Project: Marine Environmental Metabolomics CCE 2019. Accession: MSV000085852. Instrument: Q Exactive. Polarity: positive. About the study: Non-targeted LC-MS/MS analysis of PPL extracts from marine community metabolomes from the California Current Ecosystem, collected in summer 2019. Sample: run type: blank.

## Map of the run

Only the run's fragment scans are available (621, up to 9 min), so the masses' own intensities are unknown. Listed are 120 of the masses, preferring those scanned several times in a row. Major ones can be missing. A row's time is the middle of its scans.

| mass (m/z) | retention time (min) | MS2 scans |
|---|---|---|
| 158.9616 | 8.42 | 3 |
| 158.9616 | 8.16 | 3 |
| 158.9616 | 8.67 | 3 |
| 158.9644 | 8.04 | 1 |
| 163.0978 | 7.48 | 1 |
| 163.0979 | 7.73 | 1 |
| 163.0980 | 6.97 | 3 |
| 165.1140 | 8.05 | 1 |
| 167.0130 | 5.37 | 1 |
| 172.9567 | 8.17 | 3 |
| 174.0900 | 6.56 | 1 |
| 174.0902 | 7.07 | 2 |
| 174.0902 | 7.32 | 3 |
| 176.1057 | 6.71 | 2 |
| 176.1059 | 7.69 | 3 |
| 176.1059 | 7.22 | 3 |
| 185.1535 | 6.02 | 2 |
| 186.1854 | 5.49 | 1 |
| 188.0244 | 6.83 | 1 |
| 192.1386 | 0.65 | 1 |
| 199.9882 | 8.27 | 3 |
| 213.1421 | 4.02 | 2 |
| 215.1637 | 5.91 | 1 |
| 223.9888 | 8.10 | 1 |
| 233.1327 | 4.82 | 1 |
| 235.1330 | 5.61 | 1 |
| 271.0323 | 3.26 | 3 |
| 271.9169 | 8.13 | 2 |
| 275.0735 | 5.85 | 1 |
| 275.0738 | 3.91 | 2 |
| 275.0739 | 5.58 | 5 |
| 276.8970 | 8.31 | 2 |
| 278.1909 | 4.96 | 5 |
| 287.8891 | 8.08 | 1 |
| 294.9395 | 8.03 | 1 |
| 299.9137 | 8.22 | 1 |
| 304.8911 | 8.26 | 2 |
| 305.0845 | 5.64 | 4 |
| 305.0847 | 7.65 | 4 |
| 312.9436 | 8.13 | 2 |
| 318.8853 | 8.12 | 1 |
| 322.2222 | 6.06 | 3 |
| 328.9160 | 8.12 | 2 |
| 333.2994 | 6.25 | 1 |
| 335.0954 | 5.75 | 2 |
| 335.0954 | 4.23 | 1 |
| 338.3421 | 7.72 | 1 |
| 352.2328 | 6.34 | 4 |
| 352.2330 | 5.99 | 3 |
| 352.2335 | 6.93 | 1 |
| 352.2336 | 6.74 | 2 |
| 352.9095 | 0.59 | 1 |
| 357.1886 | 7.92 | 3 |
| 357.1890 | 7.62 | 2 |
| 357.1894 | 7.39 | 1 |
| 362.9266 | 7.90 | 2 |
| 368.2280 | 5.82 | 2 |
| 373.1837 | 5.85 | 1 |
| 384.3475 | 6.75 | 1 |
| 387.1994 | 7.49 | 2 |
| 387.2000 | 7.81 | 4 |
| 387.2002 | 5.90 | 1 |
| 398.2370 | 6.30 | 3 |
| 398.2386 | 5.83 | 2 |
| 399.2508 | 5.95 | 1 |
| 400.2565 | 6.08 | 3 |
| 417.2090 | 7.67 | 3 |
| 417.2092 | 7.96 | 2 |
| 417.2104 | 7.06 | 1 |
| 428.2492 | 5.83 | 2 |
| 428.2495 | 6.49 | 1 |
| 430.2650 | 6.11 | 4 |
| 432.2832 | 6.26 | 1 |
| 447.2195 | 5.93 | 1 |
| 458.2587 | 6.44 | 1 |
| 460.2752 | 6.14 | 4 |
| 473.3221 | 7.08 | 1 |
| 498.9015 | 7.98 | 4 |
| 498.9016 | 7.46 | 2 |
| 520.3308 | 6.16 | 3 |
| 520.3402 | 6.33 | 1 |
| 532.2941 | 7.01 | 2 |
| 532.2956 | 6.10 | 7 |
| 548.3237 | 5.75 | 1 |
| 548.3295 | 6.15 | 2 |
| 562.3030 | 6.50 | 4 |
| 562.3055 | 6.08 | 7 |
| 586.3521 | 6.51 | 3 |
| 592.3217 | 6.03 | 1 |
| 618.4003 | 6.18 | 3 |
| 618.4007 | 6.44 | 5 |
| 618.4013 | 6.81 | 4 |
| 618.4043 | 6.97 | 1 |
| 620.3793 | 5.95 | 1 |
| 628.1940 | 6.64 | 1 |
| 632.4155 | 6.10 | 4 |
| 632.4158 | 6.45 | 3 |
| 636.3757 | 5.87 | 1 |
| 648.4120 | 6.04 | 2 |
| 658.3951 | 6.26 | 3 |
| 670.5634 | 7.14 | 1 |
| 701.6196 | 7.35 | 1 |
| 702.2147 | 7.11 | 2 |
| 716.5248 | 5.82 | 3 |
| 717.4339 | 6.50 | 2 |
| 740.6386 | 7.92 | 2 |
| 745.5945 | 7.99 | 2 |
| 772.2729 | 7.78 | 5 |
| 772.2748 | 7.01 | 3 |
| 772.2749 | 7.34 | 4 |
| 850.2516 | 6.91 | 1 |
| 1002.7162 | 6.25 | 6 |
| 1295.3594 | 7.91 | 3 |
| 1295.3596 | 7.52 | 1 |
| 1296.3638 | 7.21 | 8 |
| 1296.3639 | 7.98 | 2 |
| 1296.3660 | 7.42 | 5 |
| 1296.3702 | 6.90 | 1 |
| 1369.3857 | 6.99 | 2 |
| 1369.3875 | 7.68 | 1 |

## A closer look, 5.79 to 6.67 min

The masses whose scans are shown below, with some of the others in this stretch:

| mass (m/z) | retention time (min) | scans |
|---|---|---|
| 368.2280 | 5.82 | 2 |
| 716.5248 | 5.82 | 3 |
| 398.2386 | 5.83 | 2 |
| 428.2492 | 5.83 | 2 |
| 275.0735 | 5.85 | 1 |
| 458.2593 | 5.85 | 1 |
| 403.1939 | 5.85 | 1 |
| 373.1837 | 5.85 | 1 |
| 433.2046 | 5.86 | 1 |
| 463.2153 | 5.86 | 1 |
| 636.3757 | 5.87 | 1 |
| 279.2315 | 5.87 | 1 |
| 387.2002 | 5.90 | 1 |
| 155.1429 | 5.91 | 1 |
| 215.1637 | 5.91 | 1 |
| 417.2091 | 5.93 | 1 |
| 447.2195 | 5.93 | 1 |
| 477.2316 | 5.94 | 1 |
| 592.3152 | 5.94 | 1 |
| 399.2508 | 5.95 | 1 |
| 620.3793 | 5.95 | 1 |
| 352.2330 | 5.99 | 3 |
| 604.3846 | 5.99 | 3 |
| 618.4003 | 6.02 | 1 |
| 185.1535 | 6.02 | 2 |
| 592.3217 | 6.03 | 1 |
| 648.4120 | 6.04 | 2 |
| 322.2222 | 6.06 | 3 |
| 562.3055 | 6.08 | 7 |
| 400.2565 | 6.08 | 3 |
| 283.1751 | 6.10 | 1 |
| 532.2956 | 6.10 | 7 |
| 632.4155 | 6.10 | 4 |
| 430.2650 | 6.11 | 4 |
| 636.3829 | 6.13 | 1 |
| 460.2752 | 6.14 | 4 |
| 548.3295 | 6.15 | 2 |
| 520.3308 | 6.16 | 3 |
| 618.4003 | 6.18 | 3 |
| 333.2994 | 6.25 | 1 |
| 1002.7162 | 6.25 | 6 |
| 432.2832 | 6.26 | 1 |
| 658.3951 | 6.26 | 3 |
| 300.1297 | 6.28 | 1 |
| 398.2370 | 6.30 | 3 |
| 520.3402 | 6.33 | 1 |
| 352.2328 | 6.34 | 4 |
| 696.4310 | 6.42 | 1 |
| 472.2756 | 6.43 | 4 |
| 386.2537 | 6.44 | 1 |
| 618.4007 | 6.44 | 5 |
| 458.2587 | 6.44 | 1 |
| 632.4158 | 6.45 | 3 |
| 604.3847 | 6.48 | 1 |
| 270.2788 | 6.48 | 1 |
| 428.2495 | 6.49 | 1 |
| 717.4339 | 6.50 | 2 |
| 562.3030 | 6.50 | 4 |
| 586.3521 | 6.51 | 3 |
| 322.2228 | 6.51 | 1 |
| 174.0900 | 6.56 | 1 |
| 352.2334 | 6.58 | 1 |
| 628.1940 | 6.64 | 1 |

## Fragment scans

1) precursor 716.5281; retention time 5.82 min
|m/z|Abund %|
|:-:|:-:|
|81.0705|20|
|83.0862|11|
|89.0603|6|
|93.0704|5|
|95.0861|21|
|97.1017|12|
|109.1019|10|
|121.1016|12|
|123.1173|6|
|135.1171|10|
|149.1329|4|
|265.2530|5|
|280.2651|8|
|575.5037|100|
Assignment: By mass alone: 135.1171 C10H15+, 123.1173 C9H15+, 121.1016 C9H13+, 109.1019 C8H13+, 97.1017 C7H13+, 95.0861 C7H11+, 93.0704 C7H9+, 89.0603 C4H9O2+, 83.0862 C6H11+, 81.0705 C6H9+. Tentative formulas, best first: C37H75NNaO10+, score 0.08.

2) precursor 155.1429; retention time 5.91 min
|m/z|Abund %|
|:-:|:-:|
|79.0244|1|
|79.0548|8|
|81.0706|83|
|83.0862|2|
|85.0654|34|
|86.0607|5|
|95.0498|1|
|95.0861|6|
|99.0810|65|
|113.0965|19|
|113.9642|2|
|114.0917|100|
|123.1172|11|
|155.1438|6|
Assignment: Ion C10H19O+, likely [M+H]+ of C10H18O; structure open.
Assigned peaks: 79.0548 C6H7+; 81.0706 C6H9+ loss of C4H10O; 85.0654 C5H9O+ loss of C5H10; 95.0861 C7H11+ loss of C3H8O; 99.0810 C6H11O+ loss of C4H8; 113.0965 C7H13O+ loss of C3H6; 123.1172 C9H15+ loss of CH4O; 155.1438 C10H19O+ precursor

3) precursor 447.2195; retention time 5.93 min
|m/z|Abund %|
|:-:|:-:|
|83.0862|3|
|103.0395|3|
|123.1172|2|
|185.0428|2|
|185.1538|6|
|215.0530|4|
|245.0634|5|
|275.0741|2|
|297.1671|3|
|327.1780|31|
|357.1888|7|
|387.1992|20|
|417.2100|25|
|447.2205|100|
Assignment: Best ion formula, uncertain: C19H36NaO10+. Another ion of the same compound would help confirm this.

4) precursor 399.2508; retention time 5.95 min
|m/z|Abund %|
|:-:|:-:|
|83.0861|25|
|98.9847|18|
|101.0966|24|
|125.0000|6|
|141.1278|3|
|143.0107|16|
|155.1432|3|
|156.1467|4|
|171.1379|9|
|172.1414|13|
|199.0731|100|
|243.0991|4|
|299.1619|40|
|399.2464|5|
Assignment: Likely Tri(butoxyethyl)phosphate, CCCCOCCOP(=O)(OCCOCCCC)OCCOCCCC (C18H39O7P, [M+H]+).
Assigned peaks: 83.0861 C6H11+; 98.9847 H4O4P+; 101.0966 C6H13O+ (*CCOCCCC); 125.0000 C2H6O4P+; 143.0107 C2H8O5P+; 171.1379 C10H19O2+; 199.0731 C6H16O5P+
Candidates for C18H39O7P [M+H]+, with the chance of each: 0.88 Tri(butoxyethyl)phosphate, CCCCOCCOP(=O)(OCCOCCCC)OCCOCCCC; 0.12 something else

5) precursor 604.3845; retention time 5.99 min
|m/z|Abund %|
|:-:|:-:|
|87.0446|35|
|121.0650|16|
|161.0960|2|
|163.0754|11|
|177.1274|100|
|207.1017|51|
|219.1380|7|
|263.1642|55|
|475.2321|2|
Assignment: Likely Cc1cc(CCC(=O)OCCOCCOCCOC(=O)CCc2cc(C)c(O)c(C(C)(C)C)c2)cc(C(C)(C)C)c1O (C34H50O8, [M+NH4]+).
Assigned peaks: 87.0446 C4H7O2+; 121.0650 C8H9O+; 163.0754 C10H11O2+; 177.1274 C12H17O+ (*Cc1cc(C)c(O)c(C(C)(C)C)c1); 207.1017 C12H15O3+
Candidates for C34H50O8 [M+NH4]+, with the chance of each: 0.85 Cc1cc(CCC(=O)OCCOCCOCCOC(=O)CCc2cc(C)c(O)c(C(C)(C)C)c2)cc(C(C)(C)C)c1O; 0.15 something else

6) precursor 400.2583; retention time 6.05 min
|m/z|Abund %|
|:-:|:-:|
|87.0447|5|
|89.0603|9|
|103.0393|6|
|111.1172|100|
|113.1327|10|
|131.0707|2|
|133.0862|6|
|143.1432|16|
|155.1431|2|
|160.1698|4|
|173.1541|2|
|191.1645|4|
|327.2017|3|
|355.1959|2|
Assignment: By mass alone: 133.0862 C6H13O3+, 113.1327 C8H17+, 111.1172 C8H15+, 103.0393 C4H7O3+, 89.0603 C4H9O2+.

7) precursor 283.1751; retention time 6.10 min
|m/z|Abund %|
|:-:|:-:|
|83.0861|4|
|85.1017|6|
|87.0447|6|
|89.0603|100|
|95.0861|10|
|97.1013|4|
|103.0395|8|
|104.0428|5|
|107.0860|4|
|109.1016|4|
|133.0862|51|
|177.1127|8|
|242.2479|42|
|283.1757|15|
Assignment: Likely Hexaethylene glycol, OCCOCCOCCOCCOCCOCCO (C12H26O7, [M+H]+). Likely class: Organooxygen compounds.
Assigned peaks: 83.0861 C6H11+; 85.1017 C6H13+; 87.0447 C4H7O2+; 89.0603 C4H9O2+ (*CCOCCO); 95.0861 C7H11+; 103.0395 C4H7O3+; 133.0862 C6H13O3+ (*CCOCCOCCO); 177.1127 C8H17O4+ (*CCOCCOCCOCCO); 283.1757 C12H27O7+ precursor
Candidates for C12H26O7 [M+H]+, with the chance of each: 0.83 Hexaethylene glycol, OCCOCCOCCOCCOCCOCCO; 0.17 something else

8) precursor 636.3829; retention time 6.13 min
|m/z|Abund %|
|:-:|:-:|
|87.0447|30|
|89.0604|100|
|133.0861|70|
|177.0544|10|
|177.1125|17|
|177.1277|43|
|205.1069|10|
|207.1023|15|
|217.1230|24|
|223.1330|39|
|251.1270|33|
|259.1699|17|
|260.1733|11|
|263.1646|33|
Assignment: By mass alone: 89.0604 C4H9O2+, 87.0447 C4H7O2+.

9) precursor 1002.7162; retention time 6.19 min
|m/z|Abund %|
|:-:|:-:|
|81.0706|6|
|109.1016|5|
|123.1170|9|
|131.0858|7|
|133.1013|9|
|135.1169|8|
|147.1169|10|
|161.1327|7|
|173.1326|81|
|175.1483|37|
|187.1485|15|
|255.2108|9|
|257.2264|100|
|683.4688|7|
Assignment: Best ion formula, uncertain: C65H96NO7+.
Assigned peaks: 81.0706 C6H9+; 109.1016 C8H13+; 123.1170 C9H15+; 131.0858 C10H11+; 133.1013 C10H13+; 135.1169 C10H15+; 147.1169 C11H15+; 161.1327 C12H17+; 173.1326 C13H17+; 175.1483 C13H19+; 187.1485 C14H19+; 683.4688 C45H63O5+

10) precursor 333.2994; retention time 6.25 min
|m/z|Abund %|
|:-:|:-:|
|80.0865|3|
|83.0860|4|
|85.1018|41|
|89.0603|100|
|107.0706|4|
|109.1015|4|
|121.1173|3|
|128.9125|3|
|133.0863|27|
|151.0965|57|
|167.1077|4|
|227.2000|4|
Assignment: Tentatively 2-[2-(2-tridecoxyethoxy)ethoxy]ethanol, CCCCCCCCCCCCCOCCOCCOCCO or a related isomer (C19H40O4, [M+H]+). Likely class: Organooxygen compounds.
Assigned peaks: 85.1018 C6H13+; 107.0706 C4H11O3+; 109.1015 C8H13+; 151.0965 C6H15O4+

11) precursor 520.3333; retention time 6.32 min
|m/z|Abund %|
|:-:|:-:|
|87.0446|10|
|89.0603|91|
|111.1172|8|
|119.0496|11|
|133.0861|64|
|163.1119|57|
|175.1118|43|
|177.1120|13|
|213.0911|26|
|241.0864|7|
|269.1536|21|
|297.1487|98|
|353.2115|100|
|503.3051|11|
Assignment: The ion is C22H50NO12+. This scan alone may not settle the call.
Assigned peaks: 87.0446 C4H7O2+; 89.0603 C4H9O2+; 111.1172 C8H15+; 119.0496 C8H7O+; 133.0861 C6H13O3+; 163.1119 C11H15O+; 175.1118 C12H15O+; 213.0911 C14H13O2+; 241.0864 C15H13O3+

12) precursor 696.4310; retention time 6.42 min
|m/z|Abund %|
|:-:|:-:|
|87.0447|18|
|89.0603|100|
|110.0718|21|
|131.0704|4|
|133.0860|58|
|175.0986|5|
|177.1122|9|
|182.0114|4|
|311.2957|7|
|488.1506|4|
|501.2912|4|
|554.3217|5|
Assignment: By mass alone: 110.0718 C5H8N3+, 89.0603 C4H9O2+, 87.0447 C4H7O2+.

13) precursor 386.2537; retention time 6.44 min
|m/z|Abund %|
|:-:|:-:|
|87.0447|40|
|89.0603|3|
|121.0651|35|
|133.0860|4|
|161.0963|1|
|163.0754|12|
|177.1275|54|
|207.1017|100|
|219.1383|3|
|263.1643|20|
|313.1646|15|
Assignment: Likely Cc1cc(CCC(=O)OCCOCCOCCO)cc(C(C)(C)C)c1O (C20H32O6, [M+NH4]+). Likely class: Benzene and substituted derivatives.
Assigned peaks: 87.0447 C4H7O2+; 121.0651 C8H9O+; 163.0754 C10H11O2+; 177.1275 C12H17O+ (*Cc1cc(C)c(O)c(C(C)(C)C)c1); 207.1017 C12H15O3+
Candidates for C20H32O6 [M+NH4]+, with the chance of each: 0.80 Cc1cc(CCC(=O)OCCOCCOCCO)cc(C(C)(C)C)c1O; 0.20 something else

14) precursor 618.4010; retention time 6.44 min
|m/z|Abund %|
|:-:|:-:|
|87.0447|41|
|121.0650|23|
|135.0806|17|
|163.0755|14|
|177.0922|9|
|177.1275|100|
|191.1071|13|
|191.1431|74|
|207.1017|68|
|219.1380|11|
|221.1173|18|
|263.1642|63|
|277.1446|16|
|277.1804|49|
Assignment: Ion C35H56NO8+, likely [M+NH4]+ of C35H52O8; structure open.
Assigned peaks: 87.0447 C4H7O2+; 121.0650 C8H9O+; 135.0806 C9H11O+; 163.0755 C10H11O2+; 177.0922 C11H13O2+; 177.1275 C12H17O+; 191.1071 C12H15O2+; 191.1431 C13H19O+; 207.1017 C12H15O3+; 277.1446 C16H21O4+; 277.1804 C17H25O3+
Candidates for C35H52O8 [M+NH4]+, with the chance of each: 0.06 COc1c(C)cc(CCC(=O)OCCOCCOCCOC(=O)CCc2cc(C)c(O)c(C(C)(C)C)c2)cc1C(C)(C)C; 0.05 CCC(C)(C)c1cc(CCC(=O)OCCOCCOCCOC(=O)CCc2cc(C)c(O)c(C(C)(C)C)c2)cc(C)c1O (in silico); 0.03 Cc1cc(CCC(=O)OCCOCCOCCOC(=O)CCc2cc(C(C)(C)C)c(O)c(C)c2C)cc(C(C)(C)C)c1O (in silico); 0.86 something else

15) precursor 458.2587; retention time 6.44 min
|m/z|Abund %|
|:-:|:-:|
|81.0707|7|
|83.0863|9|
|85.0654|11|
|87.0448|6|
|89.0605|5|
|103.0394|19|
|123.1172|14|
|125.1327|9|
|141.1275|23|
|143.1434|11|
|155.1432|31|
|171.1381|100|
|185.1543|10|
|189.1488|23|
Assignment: By mass alone: 143.1434 C9H19O+, 125.1327 C9H17+, 123.1172 C9H15+, 103.0394 C4H7O3+, 87.0448 C4H7O2+, 85.0654 C5H9O+, 83.0863 C6H11+, 81.0707 C6H9+.

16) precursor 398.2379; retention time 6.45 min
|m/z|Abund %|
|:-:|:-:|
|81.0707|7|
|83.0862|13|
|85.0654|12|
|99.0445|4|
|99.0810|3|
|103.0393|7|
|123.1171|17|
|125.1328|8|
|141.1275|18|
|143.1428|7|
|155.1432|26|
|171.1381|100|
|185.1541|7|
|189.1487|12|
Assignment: Best ion formula, uncertain: C17H36NO9+.
Assigned peaks: 81.0707 C6H9+; 83.0862 C6H11+; 85.0654 C5H9O+; 103.0393 C4H7O3+; 123.1171 C9H15+; 125.1328 C9H17+; 141.1275 C9H17O+; 143.1428 C9H19O+; 155.1432 C10H19O+; 171.1381 C10H19O2+; 185.1541 C11H21O2+; 189.1487 C10H21O3+

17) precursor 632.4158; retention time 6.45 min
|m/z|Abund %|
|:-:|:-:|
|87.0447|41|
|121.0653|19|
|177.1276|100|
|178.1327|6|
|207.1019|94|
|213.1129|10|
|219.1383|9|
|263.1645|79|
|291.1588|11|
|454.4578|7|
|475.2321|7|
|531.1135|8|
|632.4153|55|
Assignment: Ion C36H58NO8+, likely [M+NH4]+ of C36H54O8; structure open.
Assigned peaks: 87.0447 C4H7O2+; 121.0653 C8H9O+; 177.1276 C12H17O+; 207.1019 C12H15O3+; 213.1129 C11H17O4+; 219.1383 C14H19O2+; 263.1645 C16H23O3+; 632.4153 C36H58NO8+ precursor
Candidates for C36H54O8 [M+NH4]+, with the chance of each: 0.16 Cc1cc(CCC(=O)OCCOCCCCOCCOC(=O)CCc2cc(C)c(O)c(C(C)(C)C)c2)cc(C(C)(C)C)c1O (in silico); 0.84 something else

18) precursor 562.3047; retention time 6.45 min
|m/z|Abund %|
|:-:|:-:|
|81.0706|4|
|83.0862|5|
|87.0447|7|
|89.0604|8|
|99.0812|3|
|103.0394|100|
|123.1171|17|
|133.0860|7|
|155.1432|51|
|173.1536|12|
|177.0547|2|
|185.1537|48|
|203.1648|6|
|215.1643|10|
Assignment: By mass alone: 123.1171 C9H15+, 103.0394 C4H7O3+, 89.0604 C4H9O2+, 87.0447 C4H7O2+, 83.0862 C6H11+.

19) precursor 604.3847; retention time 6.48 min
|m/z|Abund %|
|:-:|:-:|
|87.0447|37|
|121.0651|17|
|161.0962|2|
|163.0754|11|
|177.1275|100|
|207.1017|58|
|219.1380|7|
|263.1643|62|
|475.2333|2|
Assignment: Likely Cc1cc(CCC(=O)OCCOCCOCCOC(=O)CCc2cc(C)c(O)c(C(C)(C)C)c2)cc(C(C)(C)C)c1O (C34H50O8, [M+NH4]+).
Assigned peaks: 87.0447 C4H7O2+; 121.0651 C8H9O+; 163.0754 C10H11O2+; 177.1275 C12H17O+ (*Cc1cc(C)c(O)c(C(C)(C)C)c1); 207.1017 C12H15O3+
Candidates for C34H50O8 [M+NH4]+, with the chance of each: 0.85 Cc1cc(CCC(=O)OCCOCCOCCOC(=O)CCc2cc(C)c(O)c(C(C)(C)C)c2)cc(C(C)(C)C)c1O; 0.15 something else

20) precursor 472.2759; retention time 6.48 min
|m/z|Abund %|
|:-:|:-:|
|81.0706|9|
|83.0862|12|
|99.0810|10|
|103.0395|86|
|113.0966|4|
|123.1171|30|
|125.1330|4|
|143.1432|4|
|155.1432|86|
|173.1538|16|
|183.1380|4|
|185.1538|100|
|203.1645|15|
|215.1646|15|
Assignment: Ion C20H42NO11+, likely [M+NH4]+ of C20H38O11; structure open.
Assigned peaks: 81.0706 C6H9+; 83.0862 C6H11+; 99.0810 C6H11O+; 103.0395 C4H7O3+; 123.1171 C9H15+; 155.1432 C10H19O+; 173.1538 C10H21O2+; 185.1538 C11H21O2+; 203.1645 C11H23O3+; 215.1646 C12H23O3+

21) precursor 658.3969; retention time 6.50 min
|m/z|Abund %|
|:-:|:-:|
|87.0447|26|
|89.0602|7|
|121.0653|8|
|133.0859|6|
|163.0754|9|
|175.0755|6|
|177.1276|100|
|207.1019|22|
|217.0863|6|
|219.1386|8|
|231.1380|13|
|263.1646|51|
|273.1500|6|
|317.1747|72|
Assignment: Best ion formula, uncertain: C37H56NO9+.
Assigned peaks: 87.0447 C4H7O2+; 121.0653 C8H9O+; 163.0754 C10H11O2+; 175.0755 C11H11O2+; 177.1276 C12H17O+; 207.1019 C12H15O3+; 217.0863 C13H13O3+; 219.1386 C14H19O2+; 263.1646 C16H23O3+; 273.1500 C17H21O3+

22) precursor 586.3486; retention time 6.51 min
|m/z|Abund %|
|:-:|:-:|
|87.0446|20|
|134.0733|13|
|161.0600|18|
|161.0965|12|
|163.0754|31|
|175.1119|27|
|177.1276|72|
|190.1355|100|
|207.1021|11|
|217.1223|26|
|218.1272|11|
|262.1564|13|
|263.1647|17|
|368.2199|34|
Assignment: By mass alone: 87.0446 C4H7O2+.

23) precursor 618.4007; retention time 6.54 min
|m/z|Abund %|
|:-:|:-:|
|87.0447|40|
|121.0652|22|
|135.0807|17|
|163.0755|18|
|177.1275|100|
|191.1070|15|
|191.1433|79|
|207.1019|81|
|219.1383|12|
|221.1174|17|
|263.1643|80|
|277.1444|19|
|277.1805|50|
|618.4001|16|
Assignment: Ion C35H56NO8+, likely [M+NH4]+ of C35H52O8; structure open. Likely class: Benzene and substituted derivatives.
Assigned peaks: 87.0447 C4H7O2+; 121.0652 C8H9O+; 135.0807 C9H11O+; 163.0755 C10H11O2+; 177.1275 C12H17O+; 191.1070 C12H15O2+; 191.1433 C13H19O+; 207.1019 C12H15O3+; 219.1383 C14H19O2+; 221.1174 C13H17O3+; 277.1444 C16H21O4+; 277.1805 C17H25O3+; 618.4001 C35H56NO8+ precursor
Candidates for C35H52O8 [M+NH4]+, with the chance of each: 0.06 COc1c(C)cc(CCC(=O)OCCOCCOCCOC(=O)CCc2cc(C)c(O)c(C(C)(C)C)c2)cc1C(C)(C)C; 0.05 CCC(C)(C)c1cc(CCC(=O)OCCOCCOCCOC(=O)CCc2cc(C)c(O)c(C(C)(C)C)c2)cc(C)c1O (in silico); 0.03 Cc1cc(CCC(=O)OCCOCCOCCOC(=O)CCc2cc(C(C)(C)C)c(O)c(C)c2C)cc(C(C)(C)C)c1O (in silico); 0.86 something else

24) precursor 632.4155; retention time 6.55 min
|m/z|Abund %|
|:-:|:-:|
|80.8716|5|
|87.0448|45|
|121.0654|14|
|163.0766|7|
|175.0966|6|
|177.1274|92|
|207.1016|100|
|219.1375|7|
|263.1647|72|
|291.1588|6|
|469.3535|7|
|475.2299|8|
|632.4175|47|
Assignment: Ion C36H58NO8+, likely [M+NH4]+ of C36H54O8; structure open.
Assigned peaks: 87.0448 C4H7O2+; 121.0654 C8H9O+; 163.0766 C10H11O2+; 175.0966 C8H15O4+; 177.1274 C12H17O+; 263.1647 C16H23O3+; 469.3535 C27H49O6+; 632.4175 C36H58NO8+ precursor
Candidates for C36H54O8 [M+NH4]+, with the chance of each: 0.16 Cc1cc(CCC(=O)OCCOCCCCOCCOC(=O)CCc2cc(C)c(O)c(C(C)(C)C)c2)cc(C(C)(C)C)c1O (in silico); 0.84 something else

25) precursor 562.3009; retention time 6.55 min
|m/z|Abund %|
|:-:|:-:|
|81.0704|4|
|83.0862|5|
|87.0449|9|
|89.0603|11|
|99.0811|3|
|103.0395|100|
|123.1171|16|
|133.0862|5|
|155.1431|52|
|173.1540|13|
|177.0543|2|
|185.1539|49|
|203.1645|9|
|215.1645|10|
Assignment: By mass alone: 133.0862 C6H13O3+, 123.1171 C9H15+, 103.0395 C4H7O3+, 89.0603 C4H9O2+, 87.0449 C4H7O2+.

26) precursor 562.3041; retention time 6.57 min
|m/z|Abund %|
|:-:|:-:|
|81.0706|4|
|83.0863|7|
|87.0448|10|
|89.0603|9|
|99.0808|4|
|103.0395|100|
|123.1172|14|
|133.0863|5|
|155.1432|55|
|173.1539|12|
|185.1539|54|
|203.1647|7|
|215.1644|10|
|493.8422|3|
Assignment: By mass alone: 133.0863 C6H13O3+, 123.1172 C9H15+, 103.0395 C4H7O3+, 89.0603 C4H9O2+, 87.0448 C4H7O2+, 83.0863 C6H11+. Tentative formulas, best first: C27H48NO9S+, score 0.25.

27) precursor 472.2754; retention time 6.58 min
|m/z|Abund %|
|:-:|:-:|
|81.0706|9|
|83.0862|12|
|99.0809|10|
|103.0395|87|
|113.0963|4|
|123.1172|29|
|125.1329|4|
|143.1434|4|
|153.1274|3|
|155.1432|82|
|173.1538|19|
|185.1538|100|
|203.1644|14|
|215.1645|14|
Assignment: Ion C20H42NO11+, likely [M+NH4]+ of C20H38O11; structure open.
Assigned peaks: 81.0706 C6H9+; 83.0862 C6H11+; 99.0809 C6H11O+; 103.0395 C4H7O3+; 113.0963 C7H13O+; 123.1172 C9H15+; 125.1329 C9H17+; 143.1434 C9H19O+; 155.1432 C10H19O+; 173.1538 C10H21O2+; 185.1538 C11H21O2+; 203.1644 C11H23O3+; 215.1645 C12H23O3+

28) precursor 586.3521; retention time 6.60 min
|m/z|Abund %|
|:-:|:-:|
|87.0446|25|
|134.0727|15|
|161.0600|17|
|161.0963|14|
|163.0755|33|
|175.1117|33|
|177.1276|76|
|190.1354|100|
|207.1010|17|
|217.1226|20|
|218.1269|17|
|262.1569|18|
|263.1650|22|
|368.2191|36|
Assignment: By mass alone: 87.0446 C4H7O2+.

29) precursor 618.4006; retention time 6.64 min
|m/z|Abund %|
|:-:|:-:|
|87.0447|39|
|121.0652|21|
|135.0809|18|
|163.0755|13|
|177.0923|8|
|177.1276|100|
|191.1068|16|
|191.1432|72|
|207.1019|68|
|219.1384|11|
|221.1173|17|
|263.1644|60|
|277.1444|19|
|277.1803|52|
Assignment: Ion C35H56NO8+, likely [M+NH4]+ of C35H52O8; structure open.
Assigned peaks: 87.0447 C4H7O2+; 121.0652 C8H9O+; 135.0809 C9H11O+; 163.0755 C10H11O2+; 177.0923 C11H13O2+; 177.1276 C12H17O+; 191.1068 C12H15O2+; 191.1432 C13H19O+; 207.1019 C12H15O3+; 219.1384 C14H19O2+; 277.1444 C16H21O4+; 277.1803 C17H25O3+
Candidates for C35H52O8 [M+NH4]+, with the chance of each: 0.06 COc1c(C)cc(CCC(=O)OCCOCCOCCOC(=O)CCc2cc(C)c(O)c(C(C)(C)C)c2)cc1C(C)(C)C; 0.05 CCC(C)(C)c1cc(CCC(=O)OCCOCCOCCOC(=O)CCc2cc(C)c(O)c(C(C)(C)C)c2)cc(C)c1O (in silico); 0.03 Cc1cc(CCC(=O)OCCOCCOCCOC(=O)CCc2cc(C(C)(C)C)c(O)c(C)c2C)cc(C(C)(C)C)c1O (in silico); 0.86 something else

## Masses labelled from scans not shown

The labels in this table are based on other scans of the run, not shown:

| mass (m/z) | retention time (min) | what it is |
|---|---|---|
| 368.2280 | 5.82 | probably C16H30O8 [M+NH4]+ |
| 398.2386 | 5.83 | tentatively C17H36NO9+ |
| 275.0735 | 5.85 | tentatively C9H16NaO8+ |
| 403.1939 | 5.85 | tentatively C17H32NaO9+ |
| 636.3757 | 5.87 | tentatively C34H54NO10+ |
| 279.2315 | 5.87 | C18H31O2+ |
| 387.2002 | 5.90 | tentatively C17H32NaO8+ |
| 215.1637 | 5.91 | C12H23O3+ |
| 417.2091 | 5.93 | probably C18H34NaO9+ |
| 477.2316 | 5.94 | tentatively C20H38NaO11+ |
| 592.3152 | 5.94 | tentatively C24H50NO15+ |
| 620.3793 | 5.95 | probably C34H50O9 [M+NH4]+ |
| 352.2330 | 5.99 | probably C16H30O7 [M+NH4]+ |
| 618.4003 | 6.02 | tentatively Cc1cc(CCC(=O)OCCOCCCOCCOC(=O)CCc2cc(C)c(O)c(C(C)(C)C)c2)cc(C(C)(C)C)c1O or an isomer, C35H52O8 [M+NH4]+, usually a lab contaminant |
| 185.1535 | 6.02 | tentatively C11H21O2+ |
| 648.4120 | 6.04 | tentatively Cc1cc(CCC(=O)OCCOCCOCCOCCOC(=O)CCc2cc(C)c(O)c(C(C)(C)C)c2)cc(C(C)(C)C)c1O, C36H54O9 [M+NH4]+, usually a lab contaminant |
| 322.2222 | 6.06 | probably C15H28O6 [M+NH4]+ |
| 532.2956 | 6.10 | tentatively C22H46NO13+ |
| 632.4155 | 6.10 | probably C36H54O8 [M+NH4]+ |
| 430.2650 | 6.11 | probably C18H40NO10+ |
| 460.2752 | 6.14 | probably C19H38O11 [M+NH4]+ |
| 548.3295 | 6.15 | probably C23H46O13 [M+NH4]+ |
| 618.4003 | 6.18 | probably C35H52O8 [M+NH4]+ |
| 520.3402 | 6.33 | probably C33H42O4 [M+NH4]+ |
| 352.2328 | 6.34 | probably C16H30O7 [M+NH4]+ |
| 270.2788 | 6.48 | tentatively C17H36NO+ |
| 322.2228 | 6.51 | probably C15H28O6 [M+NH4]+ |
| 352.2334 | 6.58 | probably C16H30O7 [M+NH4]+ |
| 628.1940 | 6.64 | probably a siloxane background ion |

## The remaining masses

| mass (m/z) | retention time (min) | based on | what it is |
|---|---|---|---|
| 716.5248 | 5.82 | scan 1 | unknown |
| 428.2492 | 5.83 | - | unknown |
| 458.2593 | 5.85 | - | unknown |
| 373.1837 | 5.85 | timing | probably [M+Na]+ of the molecule that gives 368.2280 (C16H30O8) |
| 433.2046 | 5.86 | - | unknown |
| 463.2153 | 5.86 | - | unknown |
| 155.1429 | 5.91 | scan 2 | probably C10H18O [M+H]+ |
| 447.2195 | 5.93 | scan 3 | tentatively C19H36NaO10+ |
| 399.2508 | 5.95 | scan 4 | likely Tri(butoxyethyl)phosphate, C18H39O7P [M+H]+, usually a lab contaminant |
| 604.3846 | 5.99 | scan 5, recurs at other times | likely Cc1cc(CCC(=O)OCCOCCOCCOC(=O)CCc2cc(C)c(O)c(C(C)(C)C)c2)cc(C(C)(C)C)c1O, C34H50O8 [M+NH4]+, usually a lab contaminant (perhaps background, or a peak's tail) |
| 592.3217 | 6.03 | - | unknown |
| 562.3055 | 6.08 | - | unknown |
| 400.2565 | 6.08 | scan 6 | unknown |
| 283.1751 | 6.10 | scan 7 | likely Hexaethylene glycol, C12H26O7 [M+H]+, usually a lab contaminant |
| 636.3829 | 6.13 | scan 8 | unknown |
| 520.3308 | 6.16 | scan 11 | probably C22H50NO12+ |
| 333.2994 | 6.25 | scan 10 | tentatively 2-[2-(2-tridecoxyethoxy)ethoxy]ethanol or an isomer, C19H40O4 [M+H]+, usually a lab contaminant |
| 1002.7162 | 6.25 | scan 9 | tentatively C65H96NO7+ |
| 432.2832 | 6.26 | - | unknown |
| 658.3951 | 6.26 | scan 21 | tentatively C37H56NO9+ |
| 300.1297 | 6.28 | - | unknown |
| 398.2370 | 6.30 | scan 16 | tentatively C17H36NO9+ |
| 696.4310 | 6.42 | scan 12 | unknown |
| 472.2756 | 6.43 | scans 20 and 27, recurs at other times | probably C20H38O11 [M+NH4]+ (perhaps background, or a peak's tail) |
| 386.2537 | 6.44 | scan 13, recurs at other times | likely Cc1cc(CCC(=O)OCCOCCOCCO)cc(C(C)(C)C)c1O, C20H32O6 [M+NH4]+, usually a lab contaminant (perhaps background, or a peak's tail) |
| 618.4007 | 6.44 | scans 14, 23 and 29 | probably C35H52O8 [M+NH4]+ |
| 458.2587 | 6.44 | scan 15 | unknown |
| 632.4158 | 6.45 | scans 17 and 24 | probably C36H54O8 [M+NH4]+ |
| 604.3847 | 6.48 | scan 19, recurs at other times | likely Cc1cc(CCC(=O)OCCOCCOCCOC(=O)CCc2cc(C)c(O)c(C(C)(C)C)c2)cc(C(C)(C)C)c1O, C34H50O8 [M+NH4]+, usually a lab contaminant (perhaps background, or a peak's tail) |
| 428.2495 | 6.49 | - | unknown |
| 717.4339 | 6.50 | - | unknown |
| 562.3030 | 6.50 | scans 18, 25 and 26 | unknown |
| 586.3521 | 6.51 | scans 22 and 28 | unknown |
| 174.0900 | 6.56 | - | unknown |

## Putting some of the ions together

- At 5.82 min, 2 masses probably come from one molecule, C16H30O8: 368.2280 [M+NH4]+ and 373.1837 [M+Na]+.